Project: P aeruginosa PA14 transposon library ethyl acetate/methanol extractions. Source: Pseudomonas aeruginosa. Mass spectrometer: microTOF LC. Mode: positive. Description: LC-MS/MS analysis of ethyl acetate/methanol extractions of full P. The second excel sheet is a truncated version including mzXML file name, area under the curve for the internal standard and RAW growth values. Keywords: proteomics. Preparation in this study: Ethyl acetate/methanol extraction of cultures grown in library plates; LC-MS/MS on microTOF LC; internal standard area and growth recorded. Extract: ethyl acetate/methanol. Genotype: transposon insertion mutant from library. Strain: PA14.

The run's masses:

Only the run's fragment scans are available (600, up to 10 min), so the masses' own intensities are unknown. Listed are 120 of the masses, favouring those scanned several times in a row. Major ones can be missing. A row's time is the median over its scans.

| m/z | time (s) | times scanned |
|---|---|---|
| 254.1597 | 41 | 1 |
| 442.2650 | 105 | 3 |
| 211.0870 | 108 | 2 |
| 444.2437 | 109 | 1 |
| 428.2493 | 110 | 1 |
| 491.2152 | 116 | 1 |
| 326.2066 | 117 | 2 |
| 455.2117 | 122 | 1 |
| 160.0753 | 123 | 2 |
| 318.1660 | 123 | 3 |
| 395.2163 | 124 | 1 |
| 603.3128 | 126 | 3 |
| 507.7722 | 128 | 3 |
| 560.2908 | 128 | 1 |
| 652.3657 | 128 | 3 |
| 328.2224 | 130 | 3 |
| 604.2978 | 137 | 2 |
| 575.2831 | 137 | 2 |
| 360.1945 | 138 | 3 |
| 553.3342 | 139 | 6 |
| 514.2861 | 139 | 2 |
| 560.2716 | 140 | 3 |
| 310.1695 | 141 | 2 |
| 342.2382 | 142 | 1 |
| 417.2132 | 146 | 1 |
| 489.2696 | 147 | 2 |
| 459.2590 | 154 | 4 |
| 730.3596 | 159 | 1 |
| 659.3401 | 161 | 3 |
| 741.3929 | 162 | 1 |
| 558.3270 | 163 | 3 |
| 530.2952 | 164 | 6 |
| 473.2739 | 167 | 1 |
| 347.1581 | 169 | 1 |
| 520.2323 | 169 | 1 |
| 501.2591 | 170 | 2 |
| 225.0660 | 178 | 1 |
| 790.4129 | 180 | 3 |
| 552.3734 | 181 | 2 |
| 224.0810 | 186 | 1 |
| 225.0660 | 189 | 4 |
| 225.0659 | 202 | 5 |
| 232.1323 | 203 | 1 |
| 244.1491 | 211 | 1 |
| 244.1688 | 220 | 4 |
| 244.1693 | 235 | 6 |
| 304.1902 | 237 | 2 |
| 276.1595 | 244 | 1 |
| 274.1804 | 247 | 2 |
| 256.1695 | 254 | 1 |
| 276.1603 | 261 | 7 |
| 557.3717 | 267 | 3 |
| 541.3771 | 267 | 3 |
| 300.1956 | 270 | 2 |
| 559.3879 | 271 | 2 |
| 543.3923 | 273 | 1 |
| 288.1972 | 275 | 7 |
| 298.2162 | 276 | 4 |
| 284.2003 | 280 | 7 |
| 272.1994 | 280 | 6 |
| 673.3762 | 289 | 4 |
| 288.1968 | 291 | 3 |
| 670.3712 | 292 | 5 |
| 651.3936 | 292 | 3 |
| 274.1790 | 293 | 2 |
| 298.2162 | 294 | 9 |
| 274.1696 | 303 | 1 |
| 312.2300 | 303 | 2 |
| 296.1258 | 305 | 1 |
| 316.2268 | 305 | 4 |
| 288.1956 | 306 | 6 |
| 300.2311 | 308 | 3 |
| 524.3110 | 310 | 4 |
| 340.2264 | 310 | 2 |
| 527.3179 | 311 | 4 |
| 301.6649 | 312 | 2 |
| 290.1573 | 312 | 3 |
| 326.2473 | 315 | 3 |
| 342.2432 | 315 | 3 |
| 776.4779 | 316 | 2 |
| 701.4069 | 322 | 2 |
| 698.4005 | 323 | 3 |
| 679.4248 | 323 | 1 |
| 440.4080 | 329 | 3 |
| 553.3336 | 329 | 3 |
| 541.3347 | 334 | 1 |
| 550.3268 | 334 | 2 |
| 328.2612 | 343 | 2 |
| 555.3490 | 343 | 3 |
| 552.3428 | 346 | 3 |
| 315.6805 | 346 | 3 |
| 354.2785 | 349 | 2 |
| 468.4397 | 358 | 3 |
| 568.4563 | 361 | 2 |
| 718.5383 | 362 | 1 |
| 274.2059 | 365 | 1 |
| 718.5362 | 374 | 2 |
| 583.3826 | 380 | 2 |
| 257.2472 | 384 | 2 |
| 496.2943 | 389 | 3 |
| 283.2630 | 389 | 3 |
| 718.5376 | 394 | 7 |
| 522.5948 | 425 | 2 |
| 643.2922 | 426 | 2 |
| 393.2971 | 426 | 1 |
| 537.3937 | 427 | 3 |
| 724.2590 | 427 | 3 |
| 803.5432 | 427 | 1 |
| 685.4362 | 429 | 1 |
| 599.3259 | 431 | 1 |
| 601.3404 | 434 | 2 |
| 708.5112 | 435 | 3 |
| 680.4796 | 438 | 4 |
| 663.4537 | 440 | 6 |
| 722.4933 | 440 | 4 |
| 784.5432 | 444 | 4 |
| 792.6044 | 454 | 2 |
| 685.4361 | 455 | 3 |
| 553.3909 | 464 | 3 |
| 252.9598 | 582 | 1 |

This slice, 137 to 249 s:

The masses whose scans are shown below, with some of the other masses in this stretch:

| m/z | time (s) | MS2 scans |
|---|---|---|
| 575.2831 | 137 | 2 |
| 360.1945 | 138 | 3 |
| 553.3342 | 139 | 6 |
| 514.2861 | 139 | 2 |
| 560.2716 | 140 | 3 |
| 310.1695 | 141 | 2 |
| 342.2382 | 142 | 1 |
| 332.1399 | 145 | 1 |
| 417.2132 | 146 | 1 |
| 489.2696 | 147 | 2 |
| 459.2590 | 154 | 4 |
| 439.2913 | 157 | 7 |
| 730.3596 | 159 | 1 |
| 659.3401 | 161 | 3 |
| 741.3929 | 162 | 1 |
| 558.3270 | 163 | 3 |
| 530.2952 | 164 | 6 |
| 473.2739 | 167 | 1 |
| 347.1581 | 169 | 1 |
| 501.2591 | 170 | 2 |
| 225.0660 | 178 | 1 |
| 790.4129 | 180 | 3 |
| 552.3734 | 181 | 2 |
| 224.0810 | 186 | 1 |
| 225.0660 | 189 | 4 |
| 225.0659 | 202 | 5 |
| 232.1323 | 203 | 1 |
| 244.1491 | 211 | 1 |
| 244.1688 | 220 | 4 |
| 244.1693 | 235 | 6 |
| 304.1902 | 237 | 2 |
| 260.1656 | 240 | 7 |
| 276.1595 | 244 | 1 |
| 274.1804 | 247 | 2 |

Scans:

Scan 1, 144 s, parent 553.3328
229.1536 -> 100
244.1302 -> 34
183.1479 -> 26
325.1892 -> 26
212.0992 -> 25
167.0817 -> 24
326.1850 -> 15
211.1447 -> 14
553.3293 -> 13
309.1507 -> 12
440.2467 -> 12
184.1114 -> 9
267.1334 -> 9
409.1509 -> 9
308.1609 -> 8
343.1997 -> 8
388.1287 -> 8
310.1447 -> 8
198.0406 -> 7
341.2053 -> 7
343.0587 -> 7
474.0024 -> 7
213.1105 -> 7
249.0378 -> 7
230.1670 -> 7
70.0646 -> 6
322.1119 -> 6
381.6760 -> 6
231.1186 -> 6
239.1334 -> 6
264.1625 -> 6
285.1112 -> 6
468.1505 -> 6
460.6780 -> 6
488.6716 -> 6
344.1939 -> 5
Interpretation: Likely formula C26H44N6O7 ([M+H]+, ion C26H45N6O7+).
Annotated peaks: 553.3293 precursor; 440.2467 C20H34N5O6+; 326.1850 C14H24N5O4+; 325.1892 C15H25N4O4+; 322.1119 C13H16N5O5+; 309.1507 C9H21N6O6+; 308.1609 C15H22N3O4+; 239.1334 C7H19N4O5+; 230.1670 C14H20N3+; 229.1536 C11H21N2O3+; 211.1447 C11H19N2O2+; 184.1114 C13H14N+; 167.0817 C8H11N2O2+; 70.0646 C4H8N+

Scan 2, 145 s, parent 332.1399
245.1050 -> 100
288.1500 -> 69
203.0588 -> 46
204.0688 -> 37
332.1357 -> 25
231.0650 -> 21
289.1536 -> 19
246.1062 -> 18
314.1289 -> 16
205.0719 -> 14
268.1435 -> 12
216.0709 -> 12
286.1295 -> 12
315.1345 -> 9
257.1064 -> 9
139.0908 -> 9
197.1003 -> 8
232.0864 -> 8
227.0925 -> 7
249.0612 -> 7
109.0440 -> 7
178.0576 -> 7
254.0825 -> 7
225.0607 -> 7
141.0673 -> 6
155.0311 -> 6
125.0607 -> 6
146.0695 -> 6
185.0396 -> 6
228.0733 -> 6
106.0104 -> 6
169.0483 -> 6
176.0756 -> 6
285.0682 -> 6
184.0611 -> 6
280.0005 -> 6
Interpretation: Likely formula C17H18FN3O3 ([M+H]+, ion C17H19FN3O3+). Likely class: Quinolines and derivatives.
Annotated peaks: 314.1289 C17H17FN3O2+ (loss of H2O); 288.1500 C16H19FN3O+ (loss of CO2); 257.1064 C15H14FN2O+ (loss of C2H5NO2); 254.0825 C15H12NO3+ (loss of C2H7FN2); 146.0695 C8H8N3+; 139.0908 C9H12F+; 109.0440 C7H6F+

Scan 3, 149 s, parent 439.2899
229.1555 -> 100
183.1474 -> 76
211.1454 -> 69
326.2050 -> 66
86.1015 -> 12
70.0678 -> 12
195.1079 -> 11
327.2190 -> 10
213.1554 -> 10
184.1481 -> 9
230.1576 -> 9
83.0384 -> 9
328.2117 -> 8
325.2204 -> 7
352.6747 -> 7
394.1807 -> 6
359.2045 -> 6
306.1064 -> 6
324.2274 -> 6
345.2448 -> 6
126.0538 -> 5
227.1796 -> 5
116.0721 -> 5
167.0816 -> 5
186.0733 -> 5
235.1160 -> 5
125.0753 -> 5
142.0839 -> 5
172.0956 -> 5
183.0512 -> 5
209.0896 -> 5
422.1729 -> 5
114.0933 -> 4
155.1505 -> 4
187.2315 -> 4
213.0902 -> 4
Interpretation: Likely formula C22H38N4O5 ([M+H]+, ion C22H39N4O5+).
Structure candidates for C22H38N4O5 [M+H]+, most likely first: CC(C)CC(N)C(=O)N1CCCC1C(=O)N1CCCC1C(=O)NC(CC(C)C)C(=O)O 0.12; CCC(C)C(NC(=O)C1CCCN1C(=O)C1CCCN1C(=O)C(N)CC(C)C)C(=O)O (in silico) 0.07; CCC(C)C(N)C(=O)N1CCCC1C(=O)N1CCCC1C(=O)NC(C(=O)O)C(C)CC (in silico) 0.04; other 0.77
Annotated peaks: 359.2045 C19H27N4O3+; 326.2050 C16H28N3O4+; 325.2204 C16H29N4O3+; 324.2274 C17H30N3O3+; 229.1555 C11H21N2O3+; 227.1796 C17H23+; 213.0902 C14H13O2+; 211.1454 C11H19N2O2+; 195.1079 C5H15N4O4+; 183.1474 C10H19N2O+; 183.0512 C6H7N4O3+; 167.0816 C8H11N2O2+; 126.0538 C6H8NO2+; 116.0721 C5H10NO2+

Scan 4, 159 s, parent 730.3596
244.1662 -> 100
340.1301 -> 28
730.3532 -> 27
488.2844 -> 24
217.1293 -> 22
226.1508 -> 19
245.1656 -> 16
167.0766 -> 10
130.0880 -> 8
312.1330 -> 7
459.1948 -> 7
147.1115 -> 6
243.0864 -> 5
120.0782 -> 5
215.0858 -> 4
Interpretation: Likely formula C35H51N7O8S ([M+H]+, ion C35H52N7O8S+).
Structure candidates for C35H51N7O8S [M+H]+, most likely first: CSCCC(NC(=O)C1CCC(=O)N1)C(=O)N1CCCC1C(=O)NC(Cc1ccccc1)C(=O)N1CCCC1C(=O)NC(CCCCN)C(=O)O (in silico) 0.22; other 0.78
Annotated peaks: 730.3532 precursor; 244.1662 C11H22N3O3+; 226.1508 C6H20N5O4+; 217.1293 C8H17N4O3+; 130.0880 C6H12NO2+

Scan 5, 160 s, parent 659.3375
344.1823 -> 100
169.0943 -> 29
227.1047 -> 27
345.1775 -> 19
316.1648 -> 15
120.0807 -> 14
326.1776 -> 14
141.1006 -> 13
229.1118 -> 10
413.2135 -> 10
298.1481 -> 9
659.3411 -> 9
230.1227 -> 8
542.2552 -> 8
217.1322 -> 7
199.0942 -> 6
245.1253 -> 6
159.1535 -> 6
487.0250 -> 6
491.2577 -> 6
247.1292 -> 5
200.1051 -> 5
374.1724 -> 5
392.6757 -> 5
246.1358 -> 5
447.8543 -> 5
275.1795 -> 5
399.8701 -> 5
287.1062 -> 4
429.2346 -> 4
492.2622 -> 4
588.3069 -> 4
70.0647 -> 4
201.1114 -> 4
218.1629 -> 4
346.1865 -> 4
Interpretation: Likely formula C32H46N6O9 ([M+H]+, ion C32H47N6O9+). Likely class: Carboxylic acids and derivatives.
Structure candidates for C32H46N6O9 [M+H]+, most likely first: CC(N)C(=O)N1CCCC1C(=O)NC(Cc1ccccc1)C(=O)N1CCCC1C(=O)NC(CCC(=O)O)C(=O)NC(C(=O)O)C(C)C (in silico) 0.23; other 0.77
Annotated peaks: 659.3411 precursor; 588.3069 C29H42N5O8+ (loss of C3H5NO); 245.1253 C9H17N4O4+; 230.1227 C8H16N5O3+; 229.1118 C5H17N4O6+; 217.1322 C13H17N2O+; 120.0807 C8H10N+; 70.0647 C4H8N+

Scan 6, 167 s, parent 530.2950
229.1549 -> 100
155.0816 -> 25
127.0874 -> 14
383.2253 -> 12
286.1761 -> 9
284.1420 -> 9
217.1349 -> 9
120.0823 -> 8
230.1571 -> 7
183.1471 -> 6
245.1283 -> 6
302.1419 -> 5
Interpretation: Likely formula C27H39N5O6 ([M+H]+, ion C27H40N5O6+).
Structure candidates for C27H39N5O6 [M+H]+, most likely first: CCC(C)C(NC(=O)C1CCCN1C(=O)CNC(=O)C1CCCN1C(=O)C(N)Cc1ccccc1)C(=O)O 0.38; CC(C)CC(NC(=O)C1CCCN1C(=O)CNC(=O)C1CCCN1C(=O)C(N)Cc1ccccc1)C(=O)O (in silico) 0.12; other 0.50
Annotated peaks: 302.1419 C17H20NO4+; 286.1761 C13H24N3O4+; 245.1283 C14H17N2O2+; 229.1549 C11H21N2O3+; 217.1349 C13H17N2O+; 155.0816 C7H11N2O2+; 127.0874 C6H11N2O+; 120.0823 C8H10N+

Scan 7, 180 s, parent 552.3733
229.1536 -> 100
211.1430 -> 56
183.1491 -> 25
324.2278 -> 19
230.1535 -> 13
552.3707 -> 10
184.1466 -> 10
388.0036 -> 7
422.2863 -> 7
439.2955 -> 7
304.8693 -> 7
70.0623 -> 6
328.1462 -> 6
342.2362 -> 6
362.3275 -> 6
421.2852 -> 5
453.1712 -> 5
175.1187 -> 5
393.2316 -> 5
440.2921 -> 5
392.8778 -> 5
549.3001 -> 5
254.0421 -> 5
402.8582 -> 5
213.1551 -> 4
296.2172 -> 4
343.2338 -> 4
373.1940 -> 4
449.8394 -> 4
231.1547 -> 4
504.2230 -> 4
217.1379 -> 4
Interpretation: Likely formula C28H49N5O6 ([M+H]+, ion C28H50N5O6+).
Structure candidates for C28H49N5O6 [M+H]+, most likely first: CC(C)CC(N)C(=O)N1CCCC1C(=O)NC(CC(C)C)C(=O)N1CCCC1C(=O)NC(CC(C)C)C(=O)O 0.17; CCC(C)C(N)C(=O)N1CCCC1C(=O)NC(C(=O)N1CCCC1C(=O)NC(C(=O)O)C(C)CC)C(C)CC (in silico) 0.16; other 0.67
Annotated peaks: 552.3707 precursor; 440.2921 C26H38N3O3+; 296.2172 C12H30N3O5+; 230.1535 C15H20NO+; 229.1536 C11H21N2O3+; 211.1430 C11H19N2O2+; 183.1491 C10H19N2O+; 175.1187 C6H15N4O2+

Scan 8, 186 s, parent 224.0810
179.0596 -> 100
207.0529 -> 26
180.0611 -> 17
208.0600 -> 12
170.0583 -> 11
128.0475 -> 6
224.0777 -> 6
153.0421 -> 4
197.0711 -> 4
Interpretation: Likely formula C13H9N3O ([M+H]+, ion C13H10N3O+).
Structure candidates for C13H9N3O [M+H]+, most likely first: phenazine-1-carboxamide, NC(=O)c1cccc2nc3ccccc3nc12 0.45; other 0.55
Annotated peaks: 207.0529 C13H7N2O+ (loss of NH3); 197.0711 C12H9N2O+ (loss of HCN); 179.0596 C12H7N2+ (loss of CH3NO); 170.0583 C11H8NO+ (loss of C2H2N2)

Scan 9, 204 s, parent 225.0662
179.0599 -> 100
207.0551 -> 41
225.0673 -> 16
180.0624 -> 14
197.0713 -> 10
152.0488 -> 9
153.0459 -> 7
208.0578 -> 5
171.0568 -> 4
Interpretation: C13H8N2O2, seen as [M+H]+; assigned to phenazine-1-carboxylic acid, O=C(O)c1cccc2nc3ccccc3nc12.
Structure candidates for C13H8N2O2 [M+H]+, most likely first: phenazine-1-carboxylic acid, O=C(O)c1cccc2nc3ccccc3nc12 0.95; other 0.05
Annotated peaks: 225.0673 precursor; 207.0551 C13H7N2O+ (loss of H2O); 197.0713 C12H9N2O+ (loss of CO); 179.0599 C12H7N2+ (loss of CH2O2); 171.0568 C10H7N2O+ (loss of C3H2O); 152.0488 C11H6N+ (loss of C2H3NO2)

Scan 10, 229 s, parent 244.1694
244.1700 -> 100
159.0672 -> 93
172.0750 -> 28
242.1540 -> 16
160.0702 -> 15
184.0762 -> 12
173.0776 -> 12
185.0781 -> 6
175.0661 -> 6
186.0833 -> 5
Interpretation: [M+H]+ of C16H21NO; best candidate, uncertain: HHQ, CCCCCCCc1cc(=O)c2ccccc2[nH]1. A better scan would help confirm this.
Structure candidates for C16H21NO [M+H]+, most likely first: HHQ, CCCCCCCc1cc(=O)c2ccccc2[nH]1 0.63; other 0.37
Annotated peaks: 244.1700 precursor; 172.0750 C11H10NO+ (loss of C5H12)

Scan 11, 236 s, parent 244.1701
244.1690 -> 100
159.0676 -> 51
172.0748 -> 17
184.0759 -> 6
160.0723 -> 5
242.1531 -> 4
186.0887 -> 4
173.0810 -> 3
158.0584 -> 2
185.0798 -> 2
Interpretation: C16H21NO, seen as [M+H]+; assigned to HHQ, CCCCCCCc1cc(=O)c2ccccc2[nH]1.
Structure candidates for C16H21NO [M+H]+, most likely first: HHQ, CCCCCCCc1cc(=O)c2ccccc2[nH]1 0.98; other 0.02
Annotated peaks: 244.1690 precursor; 172.0748 C11H10NO+ from *CCc1cc(=O)c2ccccc2[nH]1; 158.0584 C10H8NO+ from *Cc1cc(=O)c2ccccc2[nH]1

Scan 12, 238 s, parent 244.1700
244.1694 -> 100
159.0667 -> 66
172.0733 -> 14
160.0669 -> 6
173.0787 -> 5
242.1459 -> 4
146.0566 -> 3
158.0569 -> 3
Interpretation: Likely formula C16H21NO ([M+H]+, ion C16H22NO+). A better scan would help confirm this.
Structure candidates for C16H21NO [M+H]+, most likely first: HHQ, CCCCCCCc1cc(=O)c2ccccc2[nH]1 0.10; 2-(5-methylhexyl)-1H-quinolin-4-one, CC(C)CCCCc1cc(=O)c2ccccc2[nH]1 0.03; other 0.87

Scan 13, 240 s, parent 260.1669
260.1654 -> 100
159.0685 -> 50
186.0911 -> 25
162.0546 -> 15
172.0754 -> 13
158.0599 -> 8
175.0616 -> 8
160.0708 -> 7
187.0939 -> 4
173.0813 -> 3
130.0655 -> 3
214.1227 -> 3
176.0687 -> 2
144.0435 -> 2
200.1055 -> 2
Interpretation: Reads as calcium adduct ion (CaC15H26N+).

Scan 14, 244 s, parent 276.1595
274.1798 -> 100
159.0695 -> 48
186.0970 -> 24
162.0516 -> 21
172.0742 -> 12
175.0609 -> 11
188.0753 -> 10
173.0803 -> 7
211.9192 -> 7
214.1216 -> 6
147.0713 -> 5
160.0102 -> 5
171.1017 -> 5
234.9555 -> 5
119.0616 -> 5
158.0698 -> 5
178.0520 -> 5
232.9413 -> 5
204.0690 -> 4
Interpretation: Tentative composition C16H22NO3+. Some main peaks are unassigned, so the spectrum may be mixed.

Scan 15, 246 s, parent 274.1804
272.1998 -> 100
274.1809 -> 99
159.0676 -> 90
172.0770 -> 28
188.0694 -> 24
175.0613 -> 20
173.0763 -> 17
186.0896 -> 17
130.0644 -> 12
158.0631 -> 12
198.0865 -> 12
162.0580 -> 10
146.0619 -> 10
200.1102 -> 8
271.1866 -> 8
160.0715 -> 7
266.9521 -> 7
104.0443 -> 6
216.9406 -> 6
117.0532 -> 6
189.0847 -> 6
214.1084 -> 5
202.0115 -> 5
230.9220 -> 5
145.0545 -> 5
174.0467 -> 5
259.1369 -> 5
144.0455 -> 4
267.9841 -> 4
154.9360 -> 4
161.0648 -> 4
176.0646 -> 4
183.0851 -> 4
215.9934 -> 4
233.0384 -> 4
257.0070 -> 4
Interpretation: Likely formula C17H23NO2 ([M+H]+, ion C17H24NO2+).
Structure candidates for C17H23NO2 [M+H]+, most likely first: 2-n-octyl-4-hydroxyquinoline N-oxide, CCCCCCCCc1cc(O)c2ccccc2[n+]1[O-] 0.36; 2-heptyl-1-methoxy-4(1H)-quinolinone, CCCCCCCc1cc(=O)c2ccccc2n1OC 0.09; 3-heptyl-1-hydroxy-2-methylquinolin-4-one, CCCCCCCc1c(C)n(O)c2ccccc2c1=O 0.03; other 0.52
Annotated peaks: 274.1809 precursor; 188.0694 C11H10NO2+ (loss of C6H14); 186.0896 C12H12NO+ (loss of C5H12O); 172.0770 C11H10NO+; 146.0619 C9H8NO+; 144.0455 C9H6NO+; 130.0644 C9H8N+

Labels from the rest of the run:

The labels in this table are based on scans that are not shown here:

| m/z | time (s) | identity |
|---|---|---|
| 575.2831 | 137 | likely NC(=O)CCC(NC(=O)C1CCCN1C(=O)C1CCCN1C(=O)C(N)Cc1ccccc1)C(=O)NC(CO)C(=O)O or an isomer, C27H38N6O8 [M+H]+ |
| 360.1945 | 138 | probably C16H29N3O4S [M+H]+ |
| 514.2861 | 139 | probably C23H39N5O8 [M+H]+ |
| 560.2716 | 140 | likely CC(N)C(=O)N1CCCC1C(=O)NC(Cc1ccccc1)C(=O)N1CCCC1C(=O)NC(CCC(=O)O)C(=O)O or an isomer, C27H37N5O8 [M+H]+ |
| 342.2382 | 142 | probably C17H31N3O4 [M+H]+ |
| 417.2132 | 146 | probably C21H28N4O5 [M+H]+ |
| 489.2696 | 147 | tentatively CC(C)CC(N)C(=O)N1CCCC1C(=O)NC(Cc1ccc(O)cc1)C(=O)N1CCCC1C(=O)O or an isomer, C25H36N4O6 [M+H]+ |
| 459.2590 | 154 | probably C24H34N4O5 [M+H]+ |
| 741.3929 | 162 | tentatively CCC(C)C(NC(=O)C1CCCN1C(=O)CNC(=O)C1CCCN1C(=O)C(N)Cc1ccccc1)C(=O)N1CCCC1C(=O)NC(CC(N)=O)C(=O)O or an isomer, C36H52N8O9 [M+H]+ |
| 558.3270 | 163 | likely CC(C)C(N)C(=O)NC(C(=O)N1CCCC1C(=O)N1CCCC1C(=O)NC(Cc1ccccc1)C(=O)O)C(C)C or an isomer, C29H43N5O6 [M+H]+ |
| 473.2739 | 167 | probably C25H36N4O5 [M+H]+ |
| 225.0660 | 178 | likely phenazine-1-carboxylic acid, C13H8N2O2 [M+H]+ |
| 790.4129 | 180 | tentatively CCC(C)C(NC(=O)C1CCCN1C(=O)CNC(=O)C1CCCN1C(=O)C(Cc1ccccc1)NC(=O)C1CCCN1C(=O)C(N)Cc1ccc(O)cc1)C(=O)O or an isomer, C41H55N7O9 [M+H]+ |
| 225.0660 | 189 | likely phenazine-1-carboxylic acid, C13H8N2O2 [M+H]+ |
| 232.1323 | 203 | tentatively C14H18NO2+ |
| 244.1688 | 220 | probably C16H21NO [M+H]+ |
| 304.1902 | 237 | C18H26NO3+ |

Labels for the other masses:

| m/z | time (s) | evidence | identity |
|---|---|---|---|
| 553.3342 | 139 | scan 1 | probably C26H44N6O7 [M+H]+ |
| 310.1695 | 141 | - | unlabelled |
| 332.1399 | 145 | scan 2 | probably C17H18FN3O3 [M+H]+ |
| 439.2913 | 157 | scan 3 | probably C22H38N4O5 [M+H]+ |
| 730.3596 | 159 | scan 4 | probably C35H51N7O8S [M+H]+ |
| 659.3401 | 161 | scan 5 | probably C32H46N6O9 [M+H]+ |
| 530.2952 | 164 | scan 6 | probably C27H39N5O6 [M+H]+ |
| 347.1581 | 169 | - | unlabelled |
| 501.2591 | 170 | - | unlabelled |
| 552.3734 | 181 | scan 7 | probably C28H49N5O6 [M+H]+ |
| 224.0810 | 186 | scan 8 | probably C13H9N3O [M+H]+ |
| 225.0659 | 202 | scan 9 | phenazine-1-carboxylic acid, C13H8N2O2 [M+H]+ |
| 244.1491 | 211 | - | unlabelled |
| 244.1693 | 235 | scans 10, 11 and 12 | HHQ, C16H21NO [M+H]+ |
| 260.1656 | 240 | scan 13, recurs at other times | probably a calcium adduct ion (perhaps background, or a peak's tail) |
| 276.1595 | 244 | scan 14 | tentatively C16H22NO3+ (the spectrum may be mixed) |
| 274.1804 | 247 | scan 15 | probably C17H23NO2 [M+H]+ |